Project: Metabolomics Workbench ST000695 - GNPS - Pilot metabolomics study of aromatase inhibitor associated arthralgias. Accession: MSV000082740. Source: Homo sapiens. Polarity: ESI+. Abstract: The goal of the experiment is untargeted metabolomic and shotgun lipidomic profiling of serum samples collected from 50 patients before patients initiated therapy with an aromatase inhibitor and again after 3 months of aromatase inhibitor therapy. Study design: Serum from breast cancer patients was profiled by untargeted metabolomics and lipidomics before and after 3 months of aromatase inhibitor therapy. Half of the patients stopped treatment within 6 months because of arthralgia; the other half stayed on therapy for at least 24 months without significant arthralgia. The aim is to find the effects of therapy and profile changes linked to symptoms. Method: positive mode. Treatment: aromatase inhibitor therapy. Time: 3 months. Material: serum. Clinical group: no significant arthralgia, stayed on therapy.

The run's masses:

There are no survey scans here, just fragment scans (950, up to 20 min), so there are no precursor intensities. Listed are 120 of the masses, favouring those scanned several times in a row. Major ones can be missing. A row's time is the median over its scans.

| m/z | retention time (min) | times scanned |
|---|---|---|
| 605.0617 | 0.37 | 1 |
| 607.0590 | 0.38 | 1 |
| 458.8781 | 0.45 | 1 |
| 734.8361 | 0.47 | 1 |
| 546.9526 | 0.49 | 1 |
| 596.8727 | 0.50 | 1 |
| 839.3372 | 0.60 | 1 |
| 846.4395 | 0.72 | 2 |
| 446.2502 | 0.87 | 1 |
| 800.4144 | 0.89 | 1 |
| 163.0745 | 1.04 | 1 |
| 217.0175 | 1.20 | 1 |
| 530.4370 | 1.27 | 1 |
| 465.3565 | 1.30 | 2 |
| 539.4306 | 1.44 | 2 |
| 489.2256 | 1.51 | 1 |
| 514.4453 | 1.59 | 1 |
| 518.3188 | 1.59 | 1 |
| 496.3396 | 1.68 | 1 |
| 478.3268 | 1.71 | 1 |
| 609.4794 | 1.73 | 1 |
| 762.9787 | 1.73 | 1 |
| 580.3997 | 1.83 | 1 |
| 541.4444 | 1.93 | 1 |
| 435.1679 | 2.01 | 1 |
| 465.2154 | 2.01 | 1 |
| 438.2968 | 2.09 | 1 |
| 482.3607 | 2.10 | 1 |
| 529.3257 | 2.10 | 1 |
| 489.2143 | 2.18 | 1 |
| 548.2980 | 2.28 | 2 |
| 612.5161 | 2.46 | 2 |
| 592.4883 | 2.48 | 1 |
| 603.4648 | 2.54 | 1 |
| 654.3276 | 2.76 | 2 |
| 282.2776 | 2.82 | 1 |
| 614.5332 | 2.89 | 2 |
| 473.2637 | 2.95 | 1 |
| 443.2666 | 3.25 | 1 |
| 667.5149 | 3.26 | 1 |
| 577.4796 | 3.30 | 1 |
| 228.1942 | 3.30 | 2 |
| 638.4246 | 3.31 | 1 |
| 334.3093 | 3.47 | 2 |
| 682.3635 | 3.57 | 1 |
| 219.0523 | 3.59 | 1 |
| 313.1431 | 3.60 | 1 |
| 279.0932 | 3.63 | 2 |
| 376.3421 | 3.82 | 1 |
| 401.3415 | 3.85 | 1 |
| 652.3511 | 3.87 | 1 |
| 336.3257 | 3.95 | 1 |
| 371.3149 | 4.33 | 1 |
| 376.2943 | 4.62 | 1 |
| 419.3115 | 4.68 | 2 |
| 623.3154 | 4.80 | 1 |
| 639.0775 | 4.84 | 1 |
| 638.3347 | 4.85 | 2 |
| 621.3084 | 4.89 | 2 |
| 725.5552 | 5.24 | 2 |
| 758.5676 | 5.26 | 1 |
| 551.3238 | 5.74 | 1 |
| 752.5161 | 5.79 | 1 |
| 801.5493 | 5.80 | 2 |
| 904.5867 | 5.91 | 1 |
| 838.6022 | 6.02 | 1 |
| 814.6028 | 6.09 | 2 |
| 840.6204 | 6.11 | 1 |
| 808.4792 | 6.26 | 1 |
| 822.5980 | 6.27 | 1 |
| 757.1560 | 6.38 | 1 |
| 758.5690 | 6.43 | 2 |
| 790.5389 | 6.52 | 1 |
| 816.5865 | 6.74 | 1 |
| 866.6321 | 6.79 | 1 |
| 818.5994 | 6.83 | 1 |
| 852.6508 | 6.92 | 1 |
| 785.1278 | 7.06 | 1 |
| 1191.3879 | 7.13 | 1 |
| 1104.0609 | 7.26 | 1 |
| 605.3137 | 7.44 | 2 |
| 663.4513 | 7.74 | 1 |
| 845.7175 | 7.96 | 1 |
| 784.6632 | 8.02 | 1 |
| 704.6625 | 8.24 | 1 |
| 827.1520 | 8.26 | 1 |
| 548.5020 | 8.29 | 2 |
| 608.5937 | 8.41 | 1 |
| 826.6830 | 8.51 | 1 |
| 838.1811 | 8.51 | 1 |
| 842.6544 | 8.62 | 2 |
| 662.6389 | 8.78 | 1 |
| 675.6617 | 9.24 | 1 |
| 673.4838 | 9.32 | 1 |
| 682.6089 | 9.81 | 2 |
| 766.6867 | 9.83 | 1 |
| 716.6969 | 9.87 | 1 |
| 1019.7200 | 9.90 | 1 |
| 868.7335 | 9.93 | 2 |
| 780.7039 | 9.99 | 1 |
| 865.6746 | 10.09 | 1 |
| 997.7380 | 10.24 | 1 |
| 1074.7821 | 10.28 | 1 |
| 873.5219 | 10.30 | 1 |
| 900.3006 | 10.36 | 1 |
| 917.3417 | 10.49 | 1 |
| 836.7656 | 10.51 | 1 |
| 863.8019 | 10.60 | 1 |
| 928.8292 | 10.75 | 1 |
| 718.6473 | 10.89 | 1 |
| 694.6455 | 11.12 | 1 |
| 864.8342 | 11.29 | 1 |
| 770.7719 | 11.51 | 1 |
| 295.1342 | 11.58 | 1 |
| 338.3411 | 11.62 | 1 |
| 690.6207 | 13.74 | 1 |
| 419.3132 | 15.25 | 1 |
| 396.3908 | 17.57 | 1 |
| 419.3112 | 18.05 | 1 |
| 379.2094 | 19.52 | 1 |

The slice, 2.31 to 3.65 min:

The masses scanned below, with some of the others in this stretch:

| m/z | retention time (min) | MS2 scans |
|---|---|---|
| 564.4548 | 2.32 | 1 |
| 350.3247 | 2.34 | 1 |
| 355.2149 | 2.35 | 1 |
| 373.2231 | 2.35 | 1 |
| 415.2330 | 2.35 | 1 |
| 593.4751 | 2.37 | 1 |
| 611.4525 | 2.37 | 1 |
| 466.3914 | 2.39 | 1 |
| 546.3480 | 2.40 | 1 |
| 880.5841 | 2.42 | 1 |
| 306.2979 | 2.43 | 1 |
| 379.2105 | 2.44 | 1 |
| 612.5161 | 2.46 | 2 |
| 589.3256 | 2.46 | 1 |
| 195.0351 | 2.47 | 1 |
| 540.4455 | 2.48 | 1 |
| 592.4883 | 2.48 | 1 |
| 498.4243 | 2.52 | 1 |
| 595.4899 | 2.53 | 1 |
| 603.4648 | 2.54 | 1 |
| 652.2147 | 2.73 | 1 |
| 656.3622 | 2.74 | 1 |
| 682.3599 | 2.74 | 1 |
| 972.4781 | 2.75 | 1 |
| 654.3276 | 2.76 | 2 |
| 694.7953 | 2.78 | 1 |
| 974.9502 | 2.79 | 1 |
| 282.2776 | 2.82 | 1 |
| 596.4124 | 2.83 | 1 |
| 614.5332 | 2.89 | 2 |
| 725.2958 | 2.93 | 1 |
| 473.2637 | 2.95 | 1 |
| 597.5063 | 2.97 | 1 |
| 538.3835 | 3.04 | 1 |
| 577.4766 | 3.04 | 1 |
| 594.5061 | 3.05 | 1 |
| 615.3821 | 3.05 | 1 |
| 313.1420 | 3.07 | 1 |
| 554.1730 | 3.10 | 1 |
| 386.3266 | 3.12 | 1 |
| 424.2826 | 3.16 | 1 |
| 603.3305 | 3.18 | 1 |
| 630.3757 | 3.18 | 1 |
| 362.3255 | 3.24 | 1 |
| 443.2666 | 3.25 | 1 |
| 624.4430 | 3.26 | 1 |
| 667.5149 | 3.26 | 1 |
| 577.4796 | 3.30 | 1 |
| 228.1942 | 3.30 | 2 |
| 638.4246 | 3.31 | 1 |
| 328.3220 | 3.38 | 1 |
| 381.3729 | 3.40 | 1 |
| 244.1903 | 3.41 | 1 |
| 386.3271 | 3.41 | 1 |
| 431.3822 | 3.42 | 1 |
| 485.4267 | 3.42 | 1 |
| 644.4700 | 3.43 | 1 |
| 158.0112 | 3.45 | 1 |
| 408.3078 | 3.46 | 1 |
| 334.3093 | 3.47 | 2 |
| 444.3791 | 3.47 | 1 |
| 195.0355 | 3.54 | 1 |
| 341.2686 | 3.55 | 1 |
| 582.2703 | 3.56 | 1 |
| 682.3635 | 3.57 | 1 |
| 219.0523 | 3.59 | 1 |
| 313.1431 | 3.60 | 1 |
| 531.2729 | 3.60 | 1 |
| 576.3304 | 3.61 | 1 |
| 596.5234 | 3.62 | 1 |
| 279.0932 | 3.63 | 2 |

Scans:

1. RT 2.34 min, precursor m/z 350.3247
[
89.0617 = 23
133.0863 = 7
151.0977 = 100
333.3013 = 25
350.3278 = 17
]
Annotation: Tentatively 2-[2-(2-tridecoxyethoxy)ethoxy]ethanol, CCCCCCCCCCCCCOCCOCCOCCO or a related isomer (C19H40O4, [M+NH4]+). (p = 0.51).
Assigned peaks:
151.0977 C6H15O4+
333.3013 C19H41O4+
350.3278 C19H44NO4+ (precursor)

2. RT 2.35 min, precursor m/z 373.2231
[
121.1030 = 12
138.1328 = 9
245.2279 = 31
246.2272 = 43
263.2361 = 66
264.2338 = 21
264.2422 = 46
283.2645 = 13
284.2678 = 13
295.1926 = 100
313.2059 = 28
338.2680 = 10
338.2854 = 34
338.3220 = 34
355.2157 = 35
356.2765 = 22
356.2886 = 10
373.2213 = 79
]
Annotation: Losses from the precursor: H2O to 355.2157, C2H4O2 to 313.2059.

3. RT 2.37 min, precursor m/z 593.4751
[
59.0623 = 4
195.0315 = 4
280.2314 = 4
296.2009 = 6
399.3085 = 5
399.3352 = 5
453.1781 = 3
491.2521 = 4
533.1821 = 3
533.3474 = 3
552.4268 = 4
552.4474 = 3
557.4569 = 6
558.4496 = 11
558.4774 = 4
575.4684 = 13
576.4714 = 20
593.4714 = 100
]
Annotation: Losses from the precursor: H2O to 575.4684, 2 H2O to 557.4569.

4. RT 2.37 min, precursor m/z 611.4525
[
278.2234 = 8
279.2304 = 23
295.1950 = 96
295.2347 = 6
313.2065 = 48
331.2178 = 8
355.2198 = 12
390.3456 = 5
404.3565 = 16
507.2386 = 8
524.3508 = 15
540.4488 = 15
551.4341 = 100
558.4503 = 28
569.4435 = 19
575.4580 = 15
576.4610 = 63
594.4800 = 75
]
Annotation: Losses from the precursor: C2H2O to 569.4435, C2H4O2 to 551.4341.

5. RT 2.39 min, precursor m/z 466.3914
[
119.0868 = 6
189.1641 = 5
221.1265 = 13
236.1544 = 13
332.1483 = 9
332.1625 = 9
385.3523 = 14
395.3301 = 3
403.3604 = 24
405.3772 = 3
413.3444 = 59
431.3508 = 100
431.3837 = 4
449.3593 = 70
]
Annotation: Best ion formula, uncertain: C28H52NO4+. (p = 0.76).
Ranked candidates for C28H48O4 [M+NH4]+:
CC(C)CCCC(C)C1CCC2C(CC(=O)O)C(C3(C)CCC(O)CC3=O)CCC2(C)C1 (21%)
CC=CCC1C(CC)C=CC(CCCCCCCC(=O)O)C1CCCCCCCC(=O)O (3%)
other (76%)
Assigned peaks:
119.0868 C9H11+
189.1641 C14H21+
403.3604 C27H47O2+
413.3444 C28H45O2+
431.3508 C28H47O3+

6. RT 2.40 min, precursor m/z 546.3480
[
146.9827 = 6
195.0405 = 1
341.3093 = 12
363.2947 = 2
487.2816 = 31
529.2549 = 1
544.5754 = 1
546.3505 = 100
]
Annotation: Likely the lipid LPC 18:0 (C26H54NO7P, [M+Na]+). (p = 0.74).
Assigned peaks:
146.9827 C2H5NaO4P+
341.3093 C24H39N+•
487.2816 C23H45NaO7P+
546.3505 C26H54NNaO7P+ (precursor)

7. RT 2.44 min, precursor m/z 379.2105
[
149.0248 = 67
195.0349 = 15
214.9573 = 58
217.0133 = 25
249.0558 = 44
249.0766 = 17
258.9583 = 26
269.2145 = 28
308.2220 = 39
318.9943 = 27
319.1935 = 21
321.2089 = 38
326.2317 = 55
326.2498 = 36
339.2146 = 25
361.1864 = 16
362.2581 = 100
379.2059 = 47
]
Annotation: Best ion formula, uncertain: C21H31O6+. The call may need more than this one scan. Much of the strong signal is not assigned to this ion.

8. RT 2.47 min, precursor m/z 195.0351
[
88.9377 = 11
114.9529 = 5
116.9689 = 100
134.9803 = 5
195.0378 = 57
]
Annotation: Reads as inorganic or metal-containing ion. (p = 0.80)

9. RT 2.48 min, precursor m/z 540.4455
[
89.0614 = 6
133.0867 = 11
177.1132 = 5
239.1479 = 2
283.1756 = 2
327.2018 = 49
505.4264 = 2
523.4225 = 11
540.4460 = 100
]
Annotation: Likely formula C28H58O8 ([M+NH4]+, ion C28H62NO8+). (p = 0.87).
Ranked candidates for C28H58O8 [M+NH4]+:
CCCCCCCCCCCCCCOCCOCCOCCOCCOCCOCCOCCO (26%)
CCCCCCCCCCCCC(C)OCCOCCOCCOCCOCCOCCOCCO (in silico) (6%)
other (68%)
Assigned peaks:
327.2018 C14H31O8+
523.4225 C28H59O8+
540.4460 C28H62NO8+ (precursor)

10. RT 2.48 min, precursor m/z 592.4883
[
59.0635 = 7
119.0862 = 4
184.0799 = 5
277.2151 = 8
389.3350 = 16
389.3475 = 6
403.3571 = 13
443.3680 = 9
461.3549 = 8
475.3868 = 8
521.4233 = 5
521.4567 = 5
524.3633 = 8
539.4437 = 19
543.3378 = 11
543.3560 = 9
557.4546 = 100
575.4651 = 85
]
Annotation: Losses from the precursor: NH3 to 575.4651, H2O + NH3 to 557.4546.

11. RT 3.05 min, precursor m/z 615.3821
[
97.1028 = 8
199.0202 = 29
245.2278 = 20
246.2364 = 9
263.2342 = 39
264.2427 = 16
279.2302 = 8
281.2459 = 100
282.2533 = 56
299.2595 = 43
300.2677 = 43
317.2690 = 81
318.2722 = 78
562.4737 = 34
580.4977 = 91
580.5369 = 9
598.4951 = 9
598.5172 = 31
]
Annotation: Likely formula C34H56O8 ([M+Na]+, ion C34H56NaO8+). (p = 0.93). Class: Prenol lipids. This ion alone may not settle the call.
Assigned peaks:
245.2278 C18H29+
263.2342 C16H32NaO+
279.2302 C16H32NaO2+
281.2459 C16H34NaO2+
299.2595 C18H35O3+
317.2690 C18H37O4+

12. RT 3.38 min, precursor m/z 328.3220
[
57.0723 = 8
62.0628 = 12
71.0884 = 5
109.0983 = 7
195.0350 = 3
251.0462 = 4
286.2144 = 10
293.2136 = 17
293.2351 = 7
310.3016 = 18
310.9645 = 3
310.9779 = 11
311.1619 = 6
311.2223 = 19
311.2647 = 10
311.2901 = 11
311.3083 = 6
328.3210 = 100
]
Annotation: Best ion formula, uncertain: C20H42NO2+. This scan alone may not settle the call.

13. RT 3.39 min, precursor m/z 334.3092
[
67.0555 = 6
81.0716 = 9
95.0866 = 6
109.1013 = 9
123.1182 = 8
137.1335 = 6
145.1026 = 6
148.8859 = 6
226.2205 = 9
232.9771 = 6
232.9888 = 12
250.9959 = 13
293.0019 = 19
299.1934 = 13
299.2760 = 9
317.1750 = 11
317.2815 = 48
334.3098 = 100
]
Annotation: Ion formula C22H40NO+; adduct and structure open. This scan alone may not settle the call.

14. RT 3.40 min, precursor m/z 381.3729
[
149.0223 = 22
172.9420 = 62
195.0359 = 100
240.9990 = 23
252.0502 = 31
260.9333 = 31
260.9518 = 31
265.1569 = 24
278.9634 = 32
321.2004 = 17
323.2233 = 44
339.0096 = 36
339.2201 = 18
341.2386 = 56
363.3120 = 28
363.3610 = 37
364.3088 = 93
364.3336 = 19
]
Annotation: Best ion formula, uncertain: C25H49O2+. This scan alone may not settle the call.

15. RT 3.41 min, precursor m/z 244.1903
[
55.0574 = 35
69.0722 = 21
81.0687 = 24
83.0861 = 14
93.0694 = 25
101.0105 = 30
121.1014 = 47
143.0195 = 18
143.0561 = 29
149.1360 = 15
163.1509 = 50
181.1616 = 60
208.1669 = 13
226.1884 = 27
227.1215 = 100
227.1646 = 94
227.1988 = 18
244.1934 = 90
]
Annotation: Losses from the precursor: NH3 to 227.1646. Small ions: 83.0861 C6H11+.

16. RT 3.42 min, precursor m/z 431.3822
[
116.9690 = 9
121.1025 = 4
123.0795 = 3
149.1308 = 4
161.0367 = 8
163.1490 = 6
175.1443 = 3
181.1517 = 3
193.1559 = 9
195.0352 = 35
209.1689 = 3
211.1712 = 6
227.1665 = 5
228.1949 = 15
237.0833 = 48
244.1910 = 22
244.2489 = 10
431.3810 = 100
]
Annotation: Small ions: 163.1490 C12H19+, 121.1025 C9H13+.

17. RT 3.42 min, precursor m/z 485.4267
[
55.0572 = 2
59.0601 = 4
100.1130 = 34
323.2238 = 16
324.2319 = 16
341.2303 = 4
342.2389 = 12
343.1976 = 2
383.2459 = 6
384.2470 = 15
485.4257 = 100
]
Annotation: Small ions: 100.1130 C6H14N+, 59.0601 C2H7N2+.

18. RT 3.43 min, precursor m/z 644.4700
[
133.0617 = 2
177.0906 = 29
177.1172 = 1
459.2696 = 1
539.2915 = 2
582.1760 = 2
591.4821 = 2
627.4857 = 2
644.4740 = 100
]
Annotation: Best ion formula, uncertain: C35H66NO9+. (p = 0.72).
Assigned peaks:
177.0906 C11H13O2+
644.4740 C35H66NO9+ (precursor)

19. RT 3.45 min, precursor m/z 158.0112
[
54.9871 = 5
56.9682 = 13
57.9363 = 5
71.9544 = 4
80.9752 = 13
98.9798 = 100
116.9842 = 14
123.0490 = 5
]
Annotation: Reads as inorganic or metal-containing ion. (p = 0.80)

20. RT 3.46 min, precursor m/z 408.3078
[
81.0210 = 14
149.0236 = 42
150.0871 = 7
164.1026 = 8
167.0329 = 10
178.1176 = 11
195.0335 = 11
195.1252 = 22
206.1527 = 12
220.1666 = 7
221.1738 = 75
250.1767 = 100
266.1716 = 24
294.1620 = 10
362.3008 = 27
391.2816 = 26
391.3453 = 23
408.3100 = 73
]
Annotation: Best ion formula, uncertain: C24H42NO4+. This scan alone may not settle the call.

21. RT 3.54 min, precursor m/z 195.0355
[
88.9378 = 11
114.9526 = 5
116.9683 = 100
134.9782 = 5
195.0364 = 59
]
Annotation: Reads as inorganic or metal-containing ion. (p = 0.80)

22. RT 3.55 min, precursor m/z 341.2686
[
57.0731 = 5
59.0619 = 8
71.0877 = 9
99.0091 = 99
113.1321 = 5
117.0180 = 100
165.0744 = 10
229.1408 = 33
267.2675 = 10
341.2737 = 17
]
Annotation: Putatively 2-Butenedioic acid (2Z)-, dioctyl ester (C20H36O4, [M+H]+): C(C)CCCCCCOC(=O)C=CC(=O)OCCCCCCCC.
Assigned peaks:
113.1321 C8H17+
117.0180 C4H5O4+

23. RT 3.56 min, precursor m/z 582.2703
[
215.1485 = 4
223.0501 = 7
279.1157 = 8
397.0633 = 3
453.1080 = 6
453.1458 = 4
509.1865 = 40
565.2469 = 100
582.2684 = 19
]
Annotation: Best ion formula, uncertain: C29H46NO7P2+. (p = 0.59).
Assigned peaks:
223.0501 C4H17O6P2+
509.1865 C25H35O7P2+
565.2469 C29H43O7P2+

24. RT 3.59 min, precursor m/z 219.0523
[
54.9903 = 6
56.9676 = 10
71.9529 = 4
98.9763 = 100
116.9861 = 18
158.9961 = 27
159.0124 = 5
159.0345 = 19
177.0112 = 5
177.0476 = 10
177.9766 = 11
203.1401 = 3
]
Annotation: Reads as metal adduct ion. (p = 0.60)

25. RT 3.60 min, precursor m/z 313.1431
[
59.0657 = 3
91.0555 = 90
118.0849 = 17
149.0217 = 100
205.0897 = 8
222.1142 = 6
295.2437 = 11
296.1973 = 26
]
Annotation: Best ion formula, uncertain: C19H21O4+. This scan alone may not settle the call.

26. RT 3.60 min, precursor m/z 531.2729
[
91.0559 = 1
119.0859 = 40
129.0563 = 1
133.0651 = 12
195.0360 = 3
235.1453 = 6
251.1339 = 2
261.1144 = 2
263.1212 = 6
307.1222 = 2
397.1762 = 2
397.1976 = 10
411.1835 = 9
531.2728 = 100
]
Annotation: Best ion formula, uncertain: C33H39O6+. This ion alone may not settle the call. (p = 0.52).
Assigned peaks:
119.0859 C9H11+
133.0651 C9H9O+
261.1144 C15H17O4+
397.1976 C31H25+
411.1835 C24H27O6+
531.2728 C33H39O6+ (precursor)

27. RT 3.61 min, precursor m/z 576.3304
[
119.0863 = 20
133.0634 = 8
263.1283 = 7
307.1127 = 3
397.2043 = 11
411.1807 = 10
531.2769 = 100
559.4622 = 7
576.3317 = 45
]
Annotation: Losses from the precursor: C2H7N to 531.2769. Small ions: 119.0863 C9H11+.

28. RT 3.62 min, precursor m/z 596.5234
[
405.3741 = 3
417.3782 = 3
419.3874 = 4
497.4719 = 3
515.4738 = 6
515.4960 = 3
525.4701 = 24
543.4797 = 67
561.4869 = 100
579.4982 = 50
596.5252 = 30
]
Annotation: Best ion formula, uncertain: C36H70NO5+. (p = 0.76).
Assigned peaks:
419.3874 C28H51O2+
525.4701 C36H61O2+
543.4797 C36H63O3+
561.4869 C36H65O4+
579.4982 C36H67O5+
596.5252 C36H70NO5+ (precursor)

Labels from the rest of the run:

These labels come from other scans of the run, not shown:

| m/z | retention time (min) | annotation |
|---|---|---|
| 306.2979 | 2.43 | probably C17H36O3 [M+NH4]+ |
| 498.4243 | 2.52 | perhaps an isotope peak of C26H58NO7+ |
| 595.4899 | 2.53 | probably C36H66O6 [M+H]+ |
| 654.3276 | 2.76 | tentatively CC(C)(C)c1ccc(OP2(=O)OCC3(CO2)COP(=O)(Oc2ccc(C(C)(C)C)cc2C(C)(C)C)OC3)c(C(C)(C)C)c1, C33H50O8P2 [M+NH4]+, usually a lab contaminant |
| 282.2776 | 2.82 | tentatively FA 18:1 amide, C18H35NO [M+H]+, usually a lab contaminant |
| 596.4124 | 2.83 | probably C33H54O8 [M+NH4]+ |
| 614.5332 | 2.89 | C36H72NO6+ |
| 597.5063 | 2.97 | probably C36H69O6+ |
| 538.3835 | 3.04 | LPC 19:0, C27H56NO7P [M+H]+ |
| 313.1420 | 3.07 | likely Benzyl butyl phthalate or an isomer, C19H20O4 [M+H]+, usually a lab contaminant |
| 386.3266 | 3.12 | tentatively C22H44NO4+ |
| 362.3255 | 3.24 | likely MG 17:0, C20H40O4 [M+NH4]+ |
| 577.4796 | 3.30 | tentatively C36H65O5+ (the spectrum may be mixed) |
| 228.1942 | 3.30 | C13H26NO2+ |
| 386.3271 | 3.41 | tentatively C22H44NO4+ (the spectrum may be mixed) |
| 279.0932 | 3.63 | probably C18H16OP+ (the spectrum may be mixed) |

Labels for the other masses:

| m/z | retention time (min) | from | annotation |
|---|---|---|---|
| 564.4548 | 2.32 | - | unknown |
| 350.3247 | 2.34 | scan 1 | tentatively 2-[2-(2-tridecoxyethoxy)ethoxy]ethanol or an isomer, C19H40O4 [M+NH4]+, usually a lab contaminant |
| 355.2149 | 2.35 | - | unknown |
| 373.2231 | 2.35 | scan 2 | unknown |
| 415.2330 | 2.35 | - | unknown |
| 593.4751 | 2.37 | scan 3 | unknown |
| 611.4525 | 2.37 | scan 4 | unknown |
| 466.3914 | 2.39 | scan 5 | tentatively C28H52NO4+ |
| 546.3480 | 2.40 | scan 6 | likely LPC 18:0, C26H54NO7P [M+Na]+ |
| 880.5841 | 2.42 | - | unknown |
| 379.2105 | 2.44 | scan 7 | tentatively C21H31O6+ (the spectrum may be mixed) |
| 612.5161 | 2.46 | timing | probably [M+NH4]+ of the molecule that gives 595.4899 (C36H66O6) |
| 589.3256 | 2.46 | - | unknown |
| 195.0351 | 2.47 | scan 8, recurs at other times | probably an inorganic or metal-containing ion (perhaps background, or a peak's tail) |
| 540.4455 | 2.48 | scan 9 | probably C28H58O8 [M+NH4]+ |
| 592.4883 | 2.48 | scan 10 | unknown |
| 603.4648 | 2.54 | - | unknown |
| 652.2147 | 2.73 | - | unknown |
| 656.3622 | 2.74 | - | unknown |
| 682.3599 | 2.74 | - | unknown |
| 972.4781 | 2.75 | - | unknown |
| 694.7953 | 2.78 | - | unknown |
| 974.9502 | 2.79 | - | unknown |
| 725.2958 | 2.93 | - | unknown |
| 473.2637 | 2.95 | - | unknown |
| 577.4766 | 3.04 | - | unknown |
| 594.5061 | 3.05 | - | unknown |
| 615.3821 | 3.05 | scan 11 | probably C34H56O8 [M+Na]+ |
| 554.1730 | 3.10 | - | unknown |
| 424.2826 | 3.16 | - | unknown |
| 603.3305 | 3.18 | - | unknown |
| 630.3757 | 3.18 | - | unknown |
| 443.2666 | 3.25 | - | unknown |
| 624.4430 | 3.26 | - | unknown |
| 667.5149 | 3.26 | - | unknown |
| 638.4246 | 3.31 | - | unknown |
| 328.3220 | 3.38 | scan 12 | tentatively C20H42NO2+ |
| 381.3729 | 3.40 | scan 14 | tentatively C25H49O2+ |
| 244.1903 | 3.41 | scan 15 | unknown |
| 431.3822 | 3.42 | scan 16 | unknown |
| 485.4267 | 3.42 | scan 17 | unknown |
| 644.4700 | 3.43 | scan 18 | tentatively C35H66NO9+ |
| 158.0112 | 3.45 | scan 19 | probably an inorganic or metal-containing ion |
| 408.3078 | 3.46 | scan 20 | tentatively C24H42NO4+ |
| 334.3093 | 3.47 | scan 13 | probably C22H40NO+ |
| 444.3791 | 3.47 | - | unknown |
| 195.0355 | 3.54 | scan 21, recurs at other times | probably an inorganic or metal-containing ion (perhaps background, or a peak's tail) |
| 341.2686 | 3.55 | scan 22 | putatively 2-Butenedioic acid (2Z)-, dioctyl ester, C20H36O4 [M+H]+, usually a lab contaminant |
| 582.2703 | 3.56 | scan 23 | tentatively C29H46NO7P2+ |
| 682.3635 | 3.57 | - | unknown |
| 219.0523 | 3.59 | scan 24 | probably a metal adduct ion |
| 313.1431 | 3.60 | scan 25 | tentatively C19H21O4+ |
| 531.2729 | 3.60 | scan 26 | tentatively C33H39O6+ |
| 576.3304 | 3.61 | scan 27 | unknown |
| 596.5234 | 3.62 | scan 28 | tentatively C36H70NO5+ |

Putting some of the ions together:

- At 2.53 min, 2 masses probably come from one molecule, C36H66O6: 595.4899 [M+H]+ and 612.5161 [M+NH4]+.